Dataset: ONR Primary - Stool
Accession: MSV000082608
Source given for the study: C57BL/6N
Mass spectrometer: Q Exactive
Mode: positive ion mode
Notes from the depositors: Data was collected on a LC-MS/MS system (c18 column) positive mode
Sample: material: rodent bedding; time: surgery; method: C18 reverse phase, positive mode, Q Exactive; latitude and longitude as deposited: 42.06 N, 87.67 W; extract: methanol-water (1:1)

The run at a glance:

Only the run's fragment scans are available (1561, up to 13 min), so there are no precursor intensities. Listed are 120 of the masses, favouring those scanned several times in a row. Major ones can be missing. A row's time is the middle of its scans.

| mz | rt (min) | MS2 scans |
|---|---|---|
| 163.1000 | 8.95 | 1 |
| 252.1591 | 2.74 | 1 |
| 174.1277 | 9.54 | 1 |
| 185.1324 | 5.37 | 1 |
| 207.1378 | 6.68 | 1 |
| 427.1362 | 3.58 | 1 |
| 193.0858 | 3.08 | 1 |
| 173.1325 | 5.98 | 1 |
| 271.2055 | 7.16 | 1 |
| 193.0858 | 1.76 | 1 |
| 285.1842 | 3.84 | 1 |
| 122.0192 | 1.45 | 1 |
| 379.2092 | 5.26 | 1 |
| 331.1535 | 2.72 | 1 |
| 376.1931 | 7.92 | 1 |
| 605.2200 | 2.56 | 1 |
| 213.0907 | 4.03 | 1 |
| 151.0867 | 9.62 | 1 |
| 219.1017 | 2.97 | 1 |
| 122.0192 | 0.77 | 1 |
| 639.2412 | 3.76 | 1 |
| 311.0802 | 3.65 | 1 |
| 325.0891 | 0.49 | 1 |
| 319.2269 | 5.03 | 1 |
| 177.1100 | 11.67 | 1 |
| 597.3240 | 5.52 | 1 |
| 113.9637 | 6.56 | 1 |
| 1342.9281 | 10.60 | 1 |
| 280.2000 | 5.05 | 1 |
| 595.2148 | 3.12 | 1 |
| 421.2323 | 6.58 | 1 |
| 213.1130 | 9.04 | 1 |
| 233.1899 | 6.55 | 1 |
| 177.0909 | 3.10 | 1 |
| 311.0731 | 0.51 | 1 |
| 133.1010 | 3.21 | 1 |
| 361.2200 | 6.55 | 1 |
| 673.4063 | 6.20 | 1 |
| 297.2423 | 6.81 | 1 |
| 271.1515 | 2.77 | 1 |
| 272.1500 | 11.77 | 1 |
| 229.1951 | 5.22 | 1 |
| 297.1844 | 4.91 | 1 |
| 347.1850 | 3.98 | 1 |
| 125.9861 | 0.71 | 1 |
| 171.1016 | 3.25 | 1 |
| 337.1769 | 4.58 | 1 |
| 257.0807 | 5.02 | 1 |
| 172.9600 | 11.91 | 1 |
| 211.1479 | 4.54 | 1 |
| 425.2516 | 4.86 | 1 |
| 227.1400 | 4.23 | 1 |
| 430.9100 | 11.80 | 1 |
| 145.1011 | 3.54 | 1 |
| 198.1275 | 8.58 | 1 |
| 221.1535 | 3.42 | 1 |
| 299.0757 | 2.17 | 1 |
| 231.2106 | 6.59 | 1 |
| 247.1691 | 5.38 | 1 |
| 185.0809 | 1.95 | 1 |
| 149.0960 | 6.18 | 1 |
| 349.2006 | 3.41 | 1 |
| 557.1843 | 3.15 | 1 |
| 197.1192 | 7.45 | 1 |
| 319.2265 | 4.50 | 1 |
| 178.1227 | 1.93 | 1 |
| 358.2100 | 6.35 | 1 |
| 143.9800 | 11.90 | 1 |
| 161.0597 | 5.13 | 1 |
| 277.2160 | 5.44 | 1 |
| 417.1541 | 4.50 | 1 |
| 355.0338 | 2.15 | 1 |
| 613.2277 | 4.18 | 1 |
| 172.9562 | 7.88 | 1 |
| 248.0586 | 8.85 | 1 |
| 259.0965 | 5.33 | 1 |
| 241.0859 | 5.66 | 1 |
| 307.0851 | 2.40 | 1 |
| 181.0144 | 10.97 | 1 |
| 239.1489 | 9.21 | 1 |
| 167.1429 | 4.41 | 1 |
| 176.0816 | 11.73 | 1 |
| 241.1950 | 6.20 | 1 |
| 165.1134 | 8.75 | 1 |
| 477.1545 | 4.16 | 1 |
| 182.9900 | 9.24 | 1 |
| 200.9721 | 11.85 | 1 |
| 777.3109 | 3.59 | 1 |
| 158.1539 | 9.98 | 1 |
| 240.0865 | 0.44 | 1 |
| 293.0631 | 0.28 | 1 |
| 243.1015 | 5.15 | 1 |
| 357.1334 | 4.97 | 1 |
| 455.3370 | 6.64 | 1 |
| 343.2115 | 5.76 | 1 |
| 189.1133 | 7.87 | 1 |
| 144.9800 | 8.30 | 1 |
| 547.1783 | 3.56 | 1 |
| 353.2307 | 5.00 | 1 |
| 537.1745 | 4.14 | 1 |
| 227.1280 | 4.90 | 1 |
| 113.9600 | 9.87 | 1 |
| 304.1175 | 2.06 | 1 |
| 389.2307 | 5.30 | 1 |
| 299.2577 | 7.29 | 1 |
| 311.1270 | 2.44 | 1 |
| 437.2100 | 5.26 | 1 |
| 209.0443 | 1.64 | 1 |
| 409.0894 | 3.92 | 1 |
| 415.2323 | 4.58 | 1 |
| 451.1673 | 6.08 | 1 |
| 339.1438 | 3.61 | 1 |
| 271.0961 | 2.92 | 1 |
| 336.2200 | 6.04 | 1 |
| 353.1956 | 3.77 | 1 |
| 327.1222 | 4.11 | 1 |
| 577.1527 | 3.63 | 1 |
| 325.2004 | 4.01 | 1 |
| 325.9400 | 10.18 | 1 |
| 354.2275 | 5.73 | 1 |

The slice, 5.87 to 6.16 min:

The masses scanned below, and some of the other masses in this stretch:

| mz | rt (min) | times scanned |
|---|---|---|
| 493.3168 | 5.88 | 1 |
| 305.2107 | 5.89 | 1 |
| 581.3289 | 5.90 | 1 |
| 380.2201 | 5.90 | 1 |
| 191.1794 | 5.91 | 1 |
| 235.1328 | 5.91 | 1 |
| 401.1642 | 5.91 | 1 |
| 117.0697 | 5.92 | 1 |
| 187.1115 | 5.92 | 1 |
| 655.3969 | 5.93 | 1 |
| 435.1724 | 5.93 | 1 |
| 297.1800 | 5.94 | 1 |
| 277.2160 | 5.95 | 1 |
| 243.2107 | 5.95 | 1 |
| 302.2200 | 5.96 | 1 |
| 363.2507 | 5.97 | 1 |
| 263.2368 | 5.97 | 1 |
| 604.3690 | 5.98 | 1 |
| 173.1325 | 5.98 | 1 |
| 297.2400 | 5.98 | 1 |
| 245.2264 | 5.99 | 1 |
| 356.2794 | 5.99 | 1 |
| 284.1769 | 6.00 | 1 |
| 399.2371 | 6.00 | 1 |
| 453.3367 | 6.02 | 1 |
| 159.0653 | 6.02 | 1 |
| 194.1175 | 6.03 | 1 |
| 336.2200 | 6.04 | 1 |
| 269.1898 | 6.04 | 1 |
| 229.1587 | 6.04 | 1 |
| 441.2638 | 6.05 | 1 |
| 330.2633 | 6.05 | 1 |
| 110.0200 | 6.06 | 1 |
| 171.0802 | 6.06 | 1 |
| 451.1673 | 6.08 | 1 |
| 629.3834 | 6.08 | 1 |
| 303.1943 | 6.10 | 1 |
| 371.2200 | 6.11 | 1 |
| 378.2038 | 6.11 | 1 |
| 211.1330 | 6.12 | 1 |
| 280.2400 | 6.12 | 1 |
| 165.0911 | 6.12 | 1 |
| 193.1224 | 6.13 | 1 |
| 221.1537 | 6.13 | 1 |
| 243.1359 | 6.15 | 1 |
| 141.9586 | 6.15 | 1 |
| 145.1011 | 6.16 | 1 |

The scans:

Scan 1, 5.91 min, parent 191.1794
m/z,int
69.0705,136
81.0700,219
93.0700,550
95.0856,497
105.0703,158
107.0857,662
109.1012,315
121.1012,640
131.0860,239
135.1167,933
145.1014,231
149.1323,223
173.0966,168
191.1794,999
Ion formula C14H23+; adduct and structure open.
Peaks: 69.0705 = C5H9+ | 81.0700 = C6H9+ | 93.0700 = C7H9+ | 95.0856 = C7H11+ | 105.0703 = C8H9+ | 107.0857 = C8H11+ | 109.1012 = C8H13+ | 121.1012 = C9H13+ | 135.1167 = C10H15+ | 149.1323 = C11H17+ | 191.1794 = C14H23+ (precursor)

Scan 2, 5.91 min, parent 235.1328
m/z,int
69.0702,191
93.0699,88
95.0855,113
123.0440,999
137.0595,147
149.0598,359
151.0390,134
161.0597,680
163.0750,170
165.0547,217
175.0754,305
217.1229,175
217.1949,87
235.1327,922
Ion formula C14H19O3+; adduct and structure open.
Peaks: 69.0702 = C5H9+ | 93.0699 = C7H9+ | 95.0855 = C7H11+ | 123.0440 = C7H7O2+ | 137.0595 = C8H9O2+ | 149.0598 = C9H9O2+ | 151.0390 = C8H7O3+ | 161.0597 = C10H9O2+ | 163.0750 = C10H11O2+ | 165.0547 = C9H9O3+ | 175.0754 = C11H11O2+ | 217.1229 = C14H17O2+ | 235.1327 = C14H19O3+ (precursor)

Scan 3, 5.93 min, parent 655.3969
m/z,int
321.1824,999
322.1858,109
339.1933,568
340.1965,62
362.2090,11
Ion formula probably C40H56NaO6+.
Peaks: 321.1824 = C20H26NaO2+ | 339.1933 = C20H28NaO3+

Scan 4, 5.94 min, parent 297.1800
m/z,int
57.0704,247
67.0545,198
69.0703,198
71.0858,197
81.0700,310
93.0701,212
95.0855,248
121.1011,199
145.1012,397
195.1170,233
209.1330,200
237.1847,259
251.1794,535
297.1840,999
Small ions: 145.1012 C11H13+, 121.1011 C9H13+, 95.0855 C7H11+, 93.0701 C7H9+, 81.0700 C6H9+, 71.0858 C5H11+, 69.0703 C5H9+, 67.0545 C5H7+, 57.0704 C4H9+.

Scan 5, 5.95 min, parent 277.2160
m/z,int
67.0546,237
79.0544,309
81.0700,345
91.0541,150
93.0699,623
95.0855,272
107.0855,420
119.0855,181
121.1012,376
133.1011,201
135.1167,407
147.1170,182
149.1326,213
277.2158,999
Ion formula C18H29O2+; adduct and structure open.
Peaks: 67.0546 = C5H7+ | 79.0544 = C6H7+ | 81.0700 = C6H9+ | 91.0541 = C7H7+ | 93.0699 = C7H9+ | 95.0855 = C7H11+ | 107.0855 = C8H11+ | 119.0855 = C9H11+ | 121.1012 = C9H13+ | 133.1011 = C10H13+ | 135.1167 = C10H15+ | 147.1170 = C11H15+ | 149.1326 = C11H17+ | 277.2158 = C18H29O2+ (precursor)

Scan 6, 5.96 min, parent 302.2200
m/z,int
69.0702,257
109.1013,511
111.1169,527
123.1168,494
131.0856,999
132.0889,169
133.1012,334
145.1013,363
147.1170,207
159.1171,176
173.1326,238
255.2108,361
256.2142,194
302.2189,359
Ion formula C20H29O2+; adduct and structure open. What was isolated is the M+1 isotope of that ion.

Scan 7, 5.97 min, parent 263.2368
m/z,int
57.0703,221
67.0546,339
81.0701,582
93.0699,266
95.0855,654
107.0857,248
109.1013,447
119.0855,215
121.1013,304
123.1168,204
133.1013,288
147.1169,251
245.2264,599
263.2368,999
Ion formula C18H31O+; adduct and structure open.
Peaks: 57.0703 = C4H9+ | 67.0546 = C5H7+ | 81.0701 = C6H9+ | 93.0699 = C7H9+ | 95.0855 = C7H11+ | 107.0857 = C8H11+ | 109.1013 = C8H13+ | 119.0855 = C9H11+ | 121.1013 = C9H13+ | 123.1168 = C9H15+ | 133.1013 = C10H13+ | 147.1169 = C11H15+ | 245.2264 = C18H29+ | 263.2368 = C18H31O+ (precursor)

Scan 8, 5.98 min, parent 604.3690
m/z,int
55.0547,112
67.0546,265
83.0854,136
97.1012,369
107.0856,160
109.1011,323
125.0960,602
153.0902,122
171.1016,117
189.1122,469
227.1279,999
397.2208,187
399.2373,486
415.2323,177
Ion formula probably C30H54NO11+.
Peaks: 55.0547 = C4H7+ | 67.0546 = C5H7+ | 83.0854 = C6H11+ | 97.1012 = C7H13+ | 107.0856 = C8H11+ | 109.1011 = C8H13+ | 125.0960 = C8H13O+ | 153.0902 = C9H13O2+ | 171.1016 = C9H15O3+ | 189.1122 = C9H17O4+ | 227.1279 = C12H19O4+ | 397.2208 = C21H33O7+ | 399.2373 = C21H35O7+ | 415.2323 = C21H35O8+

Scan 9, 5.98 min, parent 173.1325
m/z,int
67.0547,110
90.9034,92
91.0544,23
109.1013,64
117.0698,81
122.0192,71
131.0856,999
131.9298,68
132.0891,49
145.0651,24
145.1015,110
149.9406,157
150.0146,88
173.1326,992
Ion formula C13H17+; adduct and structure open.
Candidates, with the chance of each: 9% 1,4,4-trimethyl-2,3-dihydronaphthalen-1-ol, CC1(C)CCC(C)(O)c2ccccc21 as [M+H-H2O]+ | 6% 1,1,6-Trimethyl-1,2-dihydronaphthalene, Cc1ccc2c(c1)C=CCC2(C)C as [M+H]+ | 5% 2-(5,6,7,8-tetrahydronaphthalen-2-yl)propan-2-ol, CC(C)(O)c1ccc2c(c1)CCCC2 as [M+H-H2O]+ | 80% not listed
Peaks: 67.0547 = C5H7+ | 109.1013 = C8H13+ | 117.0698 = C9H9+ | 131.0856 = C10H11+ | 145.1015 = C11H13+ | 173.1326 = C13H17+ (precursor)

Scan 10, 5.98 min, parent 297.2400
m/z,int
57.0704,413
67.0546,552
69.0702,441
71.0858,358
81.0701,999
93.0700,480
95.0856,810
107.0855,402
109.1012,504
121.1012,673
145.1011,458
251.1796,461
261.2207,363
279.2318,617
Ranked ion formulas (unconfirmed): C16H34NaO3+ 0.29. Small ions: 95.0856 C7H11+, 93.0700 C7H9+, 81.0701 C6H9+, 71.0858 C5H11+, 69.0702 C5H9+, 67.0546 C5H7+, 57.0704 C4H9+.

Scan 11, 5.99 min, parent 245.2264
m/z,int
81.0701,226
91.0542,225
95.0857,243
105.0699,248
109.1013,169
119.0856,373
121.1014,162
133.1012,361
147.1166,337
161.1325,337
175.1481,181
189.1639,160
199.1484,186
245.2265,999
Ion formula C18H29+; adduct and structure open.
Peaks: 81.0701 = C6H9+ | 91.0542 = C7H7+ | 95.0857 = C7H11+ | 105.0699 = C8H9+ | 109.1013 = C8H13+ | 119.0856 = C9H11+ | 121.1014 = C9H13+ | 133.1012 = C10H13+ | 147.1166 = C11H15+ | 161.1325 = C12H17+ | 175.1481 = C13H19+ | 189.1639 = C14H21+ | 245.2265 = C18H29+ (precursor)

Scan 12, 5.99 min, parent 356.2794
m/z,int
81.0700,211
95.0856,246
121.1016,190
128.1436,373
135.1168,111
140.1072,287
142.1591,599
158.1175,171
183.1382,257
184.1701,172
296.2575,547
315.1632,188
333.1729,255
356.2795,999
Ion C20H38NO4+, likely [M+H]+ of C20H37NO4; structure open.
Peaks: 81.0700 = C6H9+ | 95.0856 = C7H11+ | 121.1016 = C9H13+ | 128.1436 = C8H18N+ | 135.1168 = C10H15+ | 140.1072 = C8H14NO+ | 142.1591 = C9H20N+ | 158.1175 = C8H16NO2+ | 183.1382 = C11H19O2+ | 184.1701 = C11H22NO+ | 296.2575 = C18H34NO2+ | 356.2795 = C20H38NO4+ (precursor)

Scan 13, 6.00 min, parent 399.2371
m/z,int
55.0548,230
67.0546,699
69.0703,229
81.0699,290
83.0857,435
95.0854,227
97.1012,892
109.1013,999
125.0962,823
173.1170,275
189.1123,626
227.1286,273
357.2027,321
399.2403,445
Ion C21H35O7+, likely [M+H]+ of C21H34O7; structure open.
Peaks: 55.0548 = C4H7+ | 67.0546 = C5H7+ | 69.0703 = C5H9+ | 81.0699 = C6H9+ | 83.0857 = C6H11+ | 95.0854 = C7H11+ | 97.1012 = C7H13+ | 109.1013 = C8H13+ | 125.0962 = C8H13O+ | 173.1170 = C9H17O3+ | 189.1123 = C9H17O4+ | 227.1286 = C12H19O4+ | 399.2403 = C21H35O7+ (precursor)

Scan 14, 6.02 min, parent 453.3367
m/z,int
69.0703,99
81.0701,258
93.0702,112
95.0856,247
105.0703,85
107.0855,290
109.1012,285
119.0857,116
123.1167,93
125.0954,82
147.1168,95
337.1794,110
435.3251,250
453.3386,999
Ion formula C30H45O3+; adduct and structure open.
Peaks: 69.0703 = C5H9+ | 81.0701 = C6H9+ | 93.0702 = C7H9+ | 95.0856 = C7H11+ | 105.0703 = C8H9+ | 107.0855 = C8H11+ | 109.1012 = C8H13+ | 119.0857 = C9H11+ | 123.1167 = C9H15+ | 125.0954 = C8H13O+ | 147.1168 = C11H15+ | 435.3251 = C30H43O2+ | 453.3386 = C30H45O3+ (precursor)

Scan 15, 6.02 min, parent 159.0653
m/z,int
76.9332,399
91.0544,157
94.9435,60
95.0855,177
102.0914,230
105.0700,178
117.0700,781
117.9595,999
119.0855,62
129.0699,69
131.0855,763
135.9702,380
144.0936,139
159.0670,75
Likely inorganic or metal-containing ion. This scan alone may not settle the call.

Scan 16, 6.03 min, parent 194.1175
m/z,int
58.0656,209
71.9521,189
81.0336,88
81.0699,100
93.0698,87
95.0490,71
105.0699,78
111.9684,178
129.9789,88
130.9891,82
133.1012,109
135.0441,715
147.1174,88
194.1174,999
Ion formula C11H16NO2+; adduct and structure open.
Candidates for C11H16NO2 [M]+, with the chance of each: 18% (4-carboxyphenyl)methyl-trimethylazanium, C[N+](C)(C)Cc1ccc(C(=O)O)cc1 | 4% (3-carboxyphenyl)methyl-trimethylazanium, C[N+](C)(C)Cc1cccc(C(=O)O)c1 | 78% not listed
Peaks: 58.0656 = C3H8N+ | 81.0336 = C5H5O+ | 81.0699 = C6H9+ | 93.0698 = C7H9+ | 95.0490 = C6H7O+ | 105.0699 = C8H9+ | 133.1012 = C10H13+ | 135.0441 = C8H7O2+ | 194.1174 = C11H16NO2+ (precursor)

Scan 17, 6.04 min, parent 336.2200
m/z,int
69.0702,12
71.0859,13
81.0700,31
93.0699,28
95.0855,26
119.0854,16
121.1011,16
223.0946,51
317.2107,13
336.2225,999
Small ions: 121.1011 C9H13+, 119.0854 C9H11+, 95.0855 C7H11+, 93.0699 C7H9+, 81.0700 C6H9+, 71.0859 C5H11+, 69.0702 C5H9+.

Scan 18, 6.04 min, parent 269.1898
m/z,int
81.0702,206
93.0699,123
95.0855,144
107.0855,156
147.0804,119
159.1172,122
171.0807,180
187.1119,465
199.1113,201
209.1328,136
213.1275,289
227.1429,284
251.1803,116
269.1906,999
Ion formula C19H25O+; adduct and structure open.
Peaks: 81.0702 = C6H9+ | 93.0699 = C7H9+ | 95.0855 = C7H11+ | 107.0855 = C8H11+ | 147.0804 = C10H11O+ | 159.1172 = C12H15+ | 171.0807 = C12H11O+ | 187.1119 = C13H15O+ | 199.1113 = C14H15O+ | 209.1328 = C16H17+ | 213.1275 = C15H17O+ | 227.1429 = C16H19O+ | 251.1803 = C19H23+ | 269.1906 = C19H25O+ (precursor)

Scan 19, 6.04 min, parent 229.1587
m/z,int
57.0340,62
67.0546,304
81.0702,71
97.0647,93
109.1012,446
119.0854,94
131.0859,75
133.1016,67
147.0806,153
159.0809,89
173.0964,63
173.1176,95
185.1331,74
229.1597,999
Ion formula C16H21O+; adduct and structure open.
Peaks: 57.0340 = C3H5O+ | 67.0546 = C5H7+ | 81.0702 = C6H9+ | 97.0647 = C6H9O+ | 109.1012 = C8H13+ | 119.0854 = C9H11+ | 131.0859 = C10H11+ | 133.1016 = C10H13+ | 147.0806 = C10H11O+ | 159.0809 = C11H11O+ | 173.0964 = C12H13O+ | 185.1331 = C14H17+ | 229.1597 = C16H21O+ (precursor)

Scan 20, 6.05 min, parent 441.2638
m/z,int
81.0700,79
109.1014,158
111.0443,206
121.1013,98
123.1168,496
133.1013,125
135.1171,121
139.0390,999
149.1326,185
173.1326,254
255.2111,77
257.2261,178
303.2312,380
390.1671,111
Ion C27H37O5+, likely [M+H]+ of C27H36O5; structure open.
Peaks: 81.0700 = C6H9+ | 109.1014 = C8H13+ | 111.0443 = C6H7O2+ | 121.1013 = C9H13+ | 123.1168 = C9H15+ | 133.1013 = C10H13+ | 135.1171 = C10H15+ | 139.0390 = C7H7O3+ | 149.1326 = C11H17+ | 173.1326 = C13H17+ | 255.2111 = C19H27+ | 257.2261 = C19H29+ | 303.2312 = C20H31O2+

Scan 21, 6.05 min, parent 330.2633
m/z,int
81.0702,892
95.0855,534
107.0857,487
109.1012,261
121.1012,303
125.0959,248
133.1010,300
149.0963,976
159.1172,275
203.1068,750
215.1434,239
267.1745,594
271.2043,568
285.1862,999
Ion formula probably C18H36NO4+.
Peaks: 81.0702 = C6H9+ | 95.0855 = C7H11+ | 107.0857 = C8H11+ | 109.1012 = C8H13+ | 121.1012 = C9H13+ | 125.0959 = C8H13O+ | 133.1010 = C10H13+ | 149.0963 = C10H13O+ | 159.1172 = C12H15+

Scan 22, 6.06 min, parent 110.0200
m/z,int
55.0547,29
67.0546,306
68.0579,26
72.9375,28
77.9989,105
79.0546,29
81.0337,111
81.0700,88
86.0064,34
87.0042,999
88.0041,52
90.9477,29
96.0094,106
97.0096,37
Unassigned.

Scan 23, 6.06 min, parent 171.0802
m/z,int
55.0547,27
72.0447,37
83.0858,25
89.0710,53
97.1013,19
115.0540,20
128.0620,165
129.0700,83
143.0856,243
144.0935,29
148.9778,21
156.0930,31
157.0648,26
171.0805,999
Ion formula C12H11O+; adduct and structure open.
Peaks: 55.0547 = C4H7+ | 115.0540 = C9H7+ | 128.0620 = C10H8+• | 129.0700 = C10H9+ | 143.0856 = C11H11+ | 157.0648 = C11H9O+ | 171.0805 = C12H11O+ (precursor)

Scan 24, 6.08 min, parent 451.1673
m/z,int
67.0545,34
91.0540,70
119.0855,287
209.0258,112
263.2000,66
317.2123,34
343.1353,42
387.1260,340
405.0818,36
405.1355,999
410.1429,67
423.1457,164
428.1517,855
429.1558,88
Small ions: 119.0855 C9H11+, 91.0540 C7H7+.

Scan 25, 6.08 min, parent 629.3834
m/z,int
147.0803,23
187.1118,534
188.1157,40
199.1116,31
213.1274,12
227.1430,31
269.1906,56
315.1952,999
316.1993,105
Ion formula C40H53O6+; adduct and structure open. Class: Prenol lipids.
Peaks: 187.1118 = C13H15O+ | 269.1906 = C19H25O+ | 315.1952 = C20H27O3+

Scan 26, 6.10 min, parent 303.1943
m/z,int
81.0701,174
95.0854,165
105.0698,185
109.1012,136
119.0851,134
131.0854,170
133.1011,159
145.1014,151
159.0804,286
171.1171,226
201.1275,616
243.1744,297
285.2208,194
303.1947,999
Ion formula C19H27O3+; adduct and structure open.
Peaks: 81.0701 = C6H9+ | 95.0854 = C7H11+ | 105.0698 = C8H9+ | 109.1012 = C8H13+ | 119.0851 = C9H11+ | 131.0854 = C10H11+ | 133.1011 = C10H13+ | 145.1014 = C11H13+ | 159.0804 = C11H11O+ | 171.1171 = C13H15+ | 201.1275 = C14H17O+ | 243.1744 = C17H23O+ | 303.1947 = C19H27O3+ (precursor)

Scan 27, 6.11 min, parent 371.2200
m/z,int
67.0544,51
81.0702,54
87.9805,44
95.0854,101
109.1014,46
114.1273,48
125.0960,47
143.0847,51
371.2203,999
Ion formula probably C21H32NaO4+. This ion alone may not settle the call.
Peaks: 67.0544 = C5H7+ | 81.0702 = C6H9+ | 95.0854 = C7H11+ | 109.1014 = C8H13+ | 125.0960 = C8H13O+ | 143.0847 = C11H11+ | 371.2203 = C21H32NaO4+ (precursor)

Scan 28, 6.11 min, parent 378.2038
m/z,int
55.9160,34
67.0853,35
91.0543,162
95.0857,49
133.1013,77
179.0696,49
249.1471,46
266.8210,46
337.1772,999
Small ions: 133.1013 C10H13+, 91.0543 C7H7+. Often a marker: 91.0543 (benzyl or tropylium); isomers are possible.

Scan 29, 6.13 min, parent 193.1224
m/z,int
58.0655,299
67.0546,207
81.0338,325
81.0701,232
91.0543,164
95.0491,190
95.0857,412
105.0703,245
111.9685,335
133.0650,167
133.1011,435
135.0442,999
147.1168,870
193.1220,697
Ion formula C12H17O2+; adduct and structure open.
Peaks: 67.0546 = C5H7+ | 81.0338 = C5H5O+ | 81.0701 = C6H9+ | 91.0543 = C7H7+ | 95.0491 = C6H7O+ | 95.0857 = C7H11+ | 105.0703 = C8H9+ | 133.0650 = C9H9O+ | 133.1011 = C10H13+ | 135.0442 = C8H7O2+ | 147.1168 = C11H15+ | 193.1220 = C12H17O2+ (precursor)

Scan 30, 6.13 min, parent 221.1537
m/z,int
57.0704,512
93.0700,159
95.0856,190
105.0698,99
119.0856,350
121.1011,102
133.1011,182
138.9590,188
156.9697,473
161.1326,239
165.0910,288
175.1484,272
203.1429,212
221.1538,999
Ion formula C14H21O2+; adduct and structure open.
Peaks: 57.0704 = C4H9+ | 93.0700 = C7H9+ | 95.0856 = C7H11+ | 105.0698 = C8H9+ | 119.0856 = C9H11+ | 121.1011 = C9H13+ | 133.1011 = C10H13+ | 161.1326 = C12H17+ | 165.0910 = C10H13O2+ | 175.1484 = C13H19+ | 203.1429 = C14H19O+ | 221.1538 = C14H21O2+ (precursor)

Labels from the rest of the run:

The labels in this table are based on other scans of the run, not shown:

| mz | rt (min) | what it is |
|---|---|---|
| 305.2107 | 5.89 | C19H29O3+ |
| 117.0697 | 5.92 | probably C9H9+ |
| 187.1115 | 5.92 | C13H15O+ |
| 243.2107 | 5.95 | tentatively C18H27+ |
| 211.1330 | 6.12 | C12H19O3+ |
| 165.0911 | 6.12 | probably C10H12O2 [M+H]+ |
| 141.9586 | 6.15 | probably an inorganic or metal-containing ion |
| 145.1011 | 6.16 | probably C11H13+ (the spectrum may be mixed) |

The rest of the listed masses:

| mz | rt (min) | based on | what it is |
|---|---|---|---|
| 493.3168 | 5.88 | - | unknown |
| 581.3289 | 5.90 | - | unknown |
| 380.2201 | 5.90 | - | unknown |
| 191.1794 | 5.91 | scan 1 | C14H23+ |
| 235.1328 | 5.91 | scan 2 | C14H19O3+ |
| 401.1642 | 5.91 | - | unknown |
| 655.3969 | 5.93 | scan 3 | tentatively C40H56NaO6+ |
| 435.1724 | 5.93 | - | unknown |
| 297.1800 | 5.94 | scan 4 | unknown |
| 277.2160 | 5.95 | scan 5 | C18H29O2+ |
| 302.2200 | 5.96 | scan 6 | perhaps an isotope peak of C20H29O2+ |
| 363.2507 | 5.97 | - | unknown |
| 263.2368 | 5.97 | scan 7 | C18H31O+ |
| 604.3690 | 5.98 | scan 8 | tentatively C30H54NO11+ |
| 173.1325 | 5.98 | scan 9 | C13H17+ |
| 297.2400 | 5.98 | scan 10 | unknown |
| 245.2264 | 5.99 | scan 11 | C18H29+ |
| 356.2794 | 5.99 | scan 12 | probably C20H37NO4 [M+H]+ |
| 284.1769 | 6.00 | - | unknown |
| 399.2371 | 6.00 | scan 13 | probably C21H34O7 [M+H]+ |
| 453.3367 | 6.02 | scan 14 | C30H45O3+ |
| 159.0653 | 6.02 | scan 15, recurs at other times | probably an inorganic or metal-containing ion (perhaps background, or a peak's tail) |
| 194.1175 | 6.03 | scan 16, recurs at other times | C11H16NO2+ (perhaps background, or a peak's tail) |
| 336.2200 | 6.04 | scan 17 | unknown |
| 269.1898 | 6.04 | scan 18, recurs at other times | C19H25O+ (perhaps background, or a peak's tail) |
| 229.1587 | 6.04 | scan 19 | C16H21O+ |
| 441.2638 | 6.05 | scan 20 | probably C27H36O5 [M+H]+ |
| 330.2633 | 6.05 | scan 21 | tentatively C18H36NO4+ |
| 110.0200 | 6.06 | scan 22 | unknown |
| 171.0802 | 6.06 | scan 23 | C12H11O+ |
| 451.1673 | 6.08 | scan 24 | unknown |
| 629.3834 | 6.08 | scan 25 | C40H53O6+ |
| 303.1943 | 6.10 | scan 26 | C19H27O3+ |
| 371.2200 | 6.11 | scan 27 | tentatively C21H32NaO4+ |
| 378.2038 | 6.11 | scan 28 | unknown |
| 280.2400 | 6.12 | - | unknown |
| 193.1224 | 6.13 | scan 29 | C12H17O2+ |
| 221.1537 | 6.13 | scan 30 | C14H21O2+ |
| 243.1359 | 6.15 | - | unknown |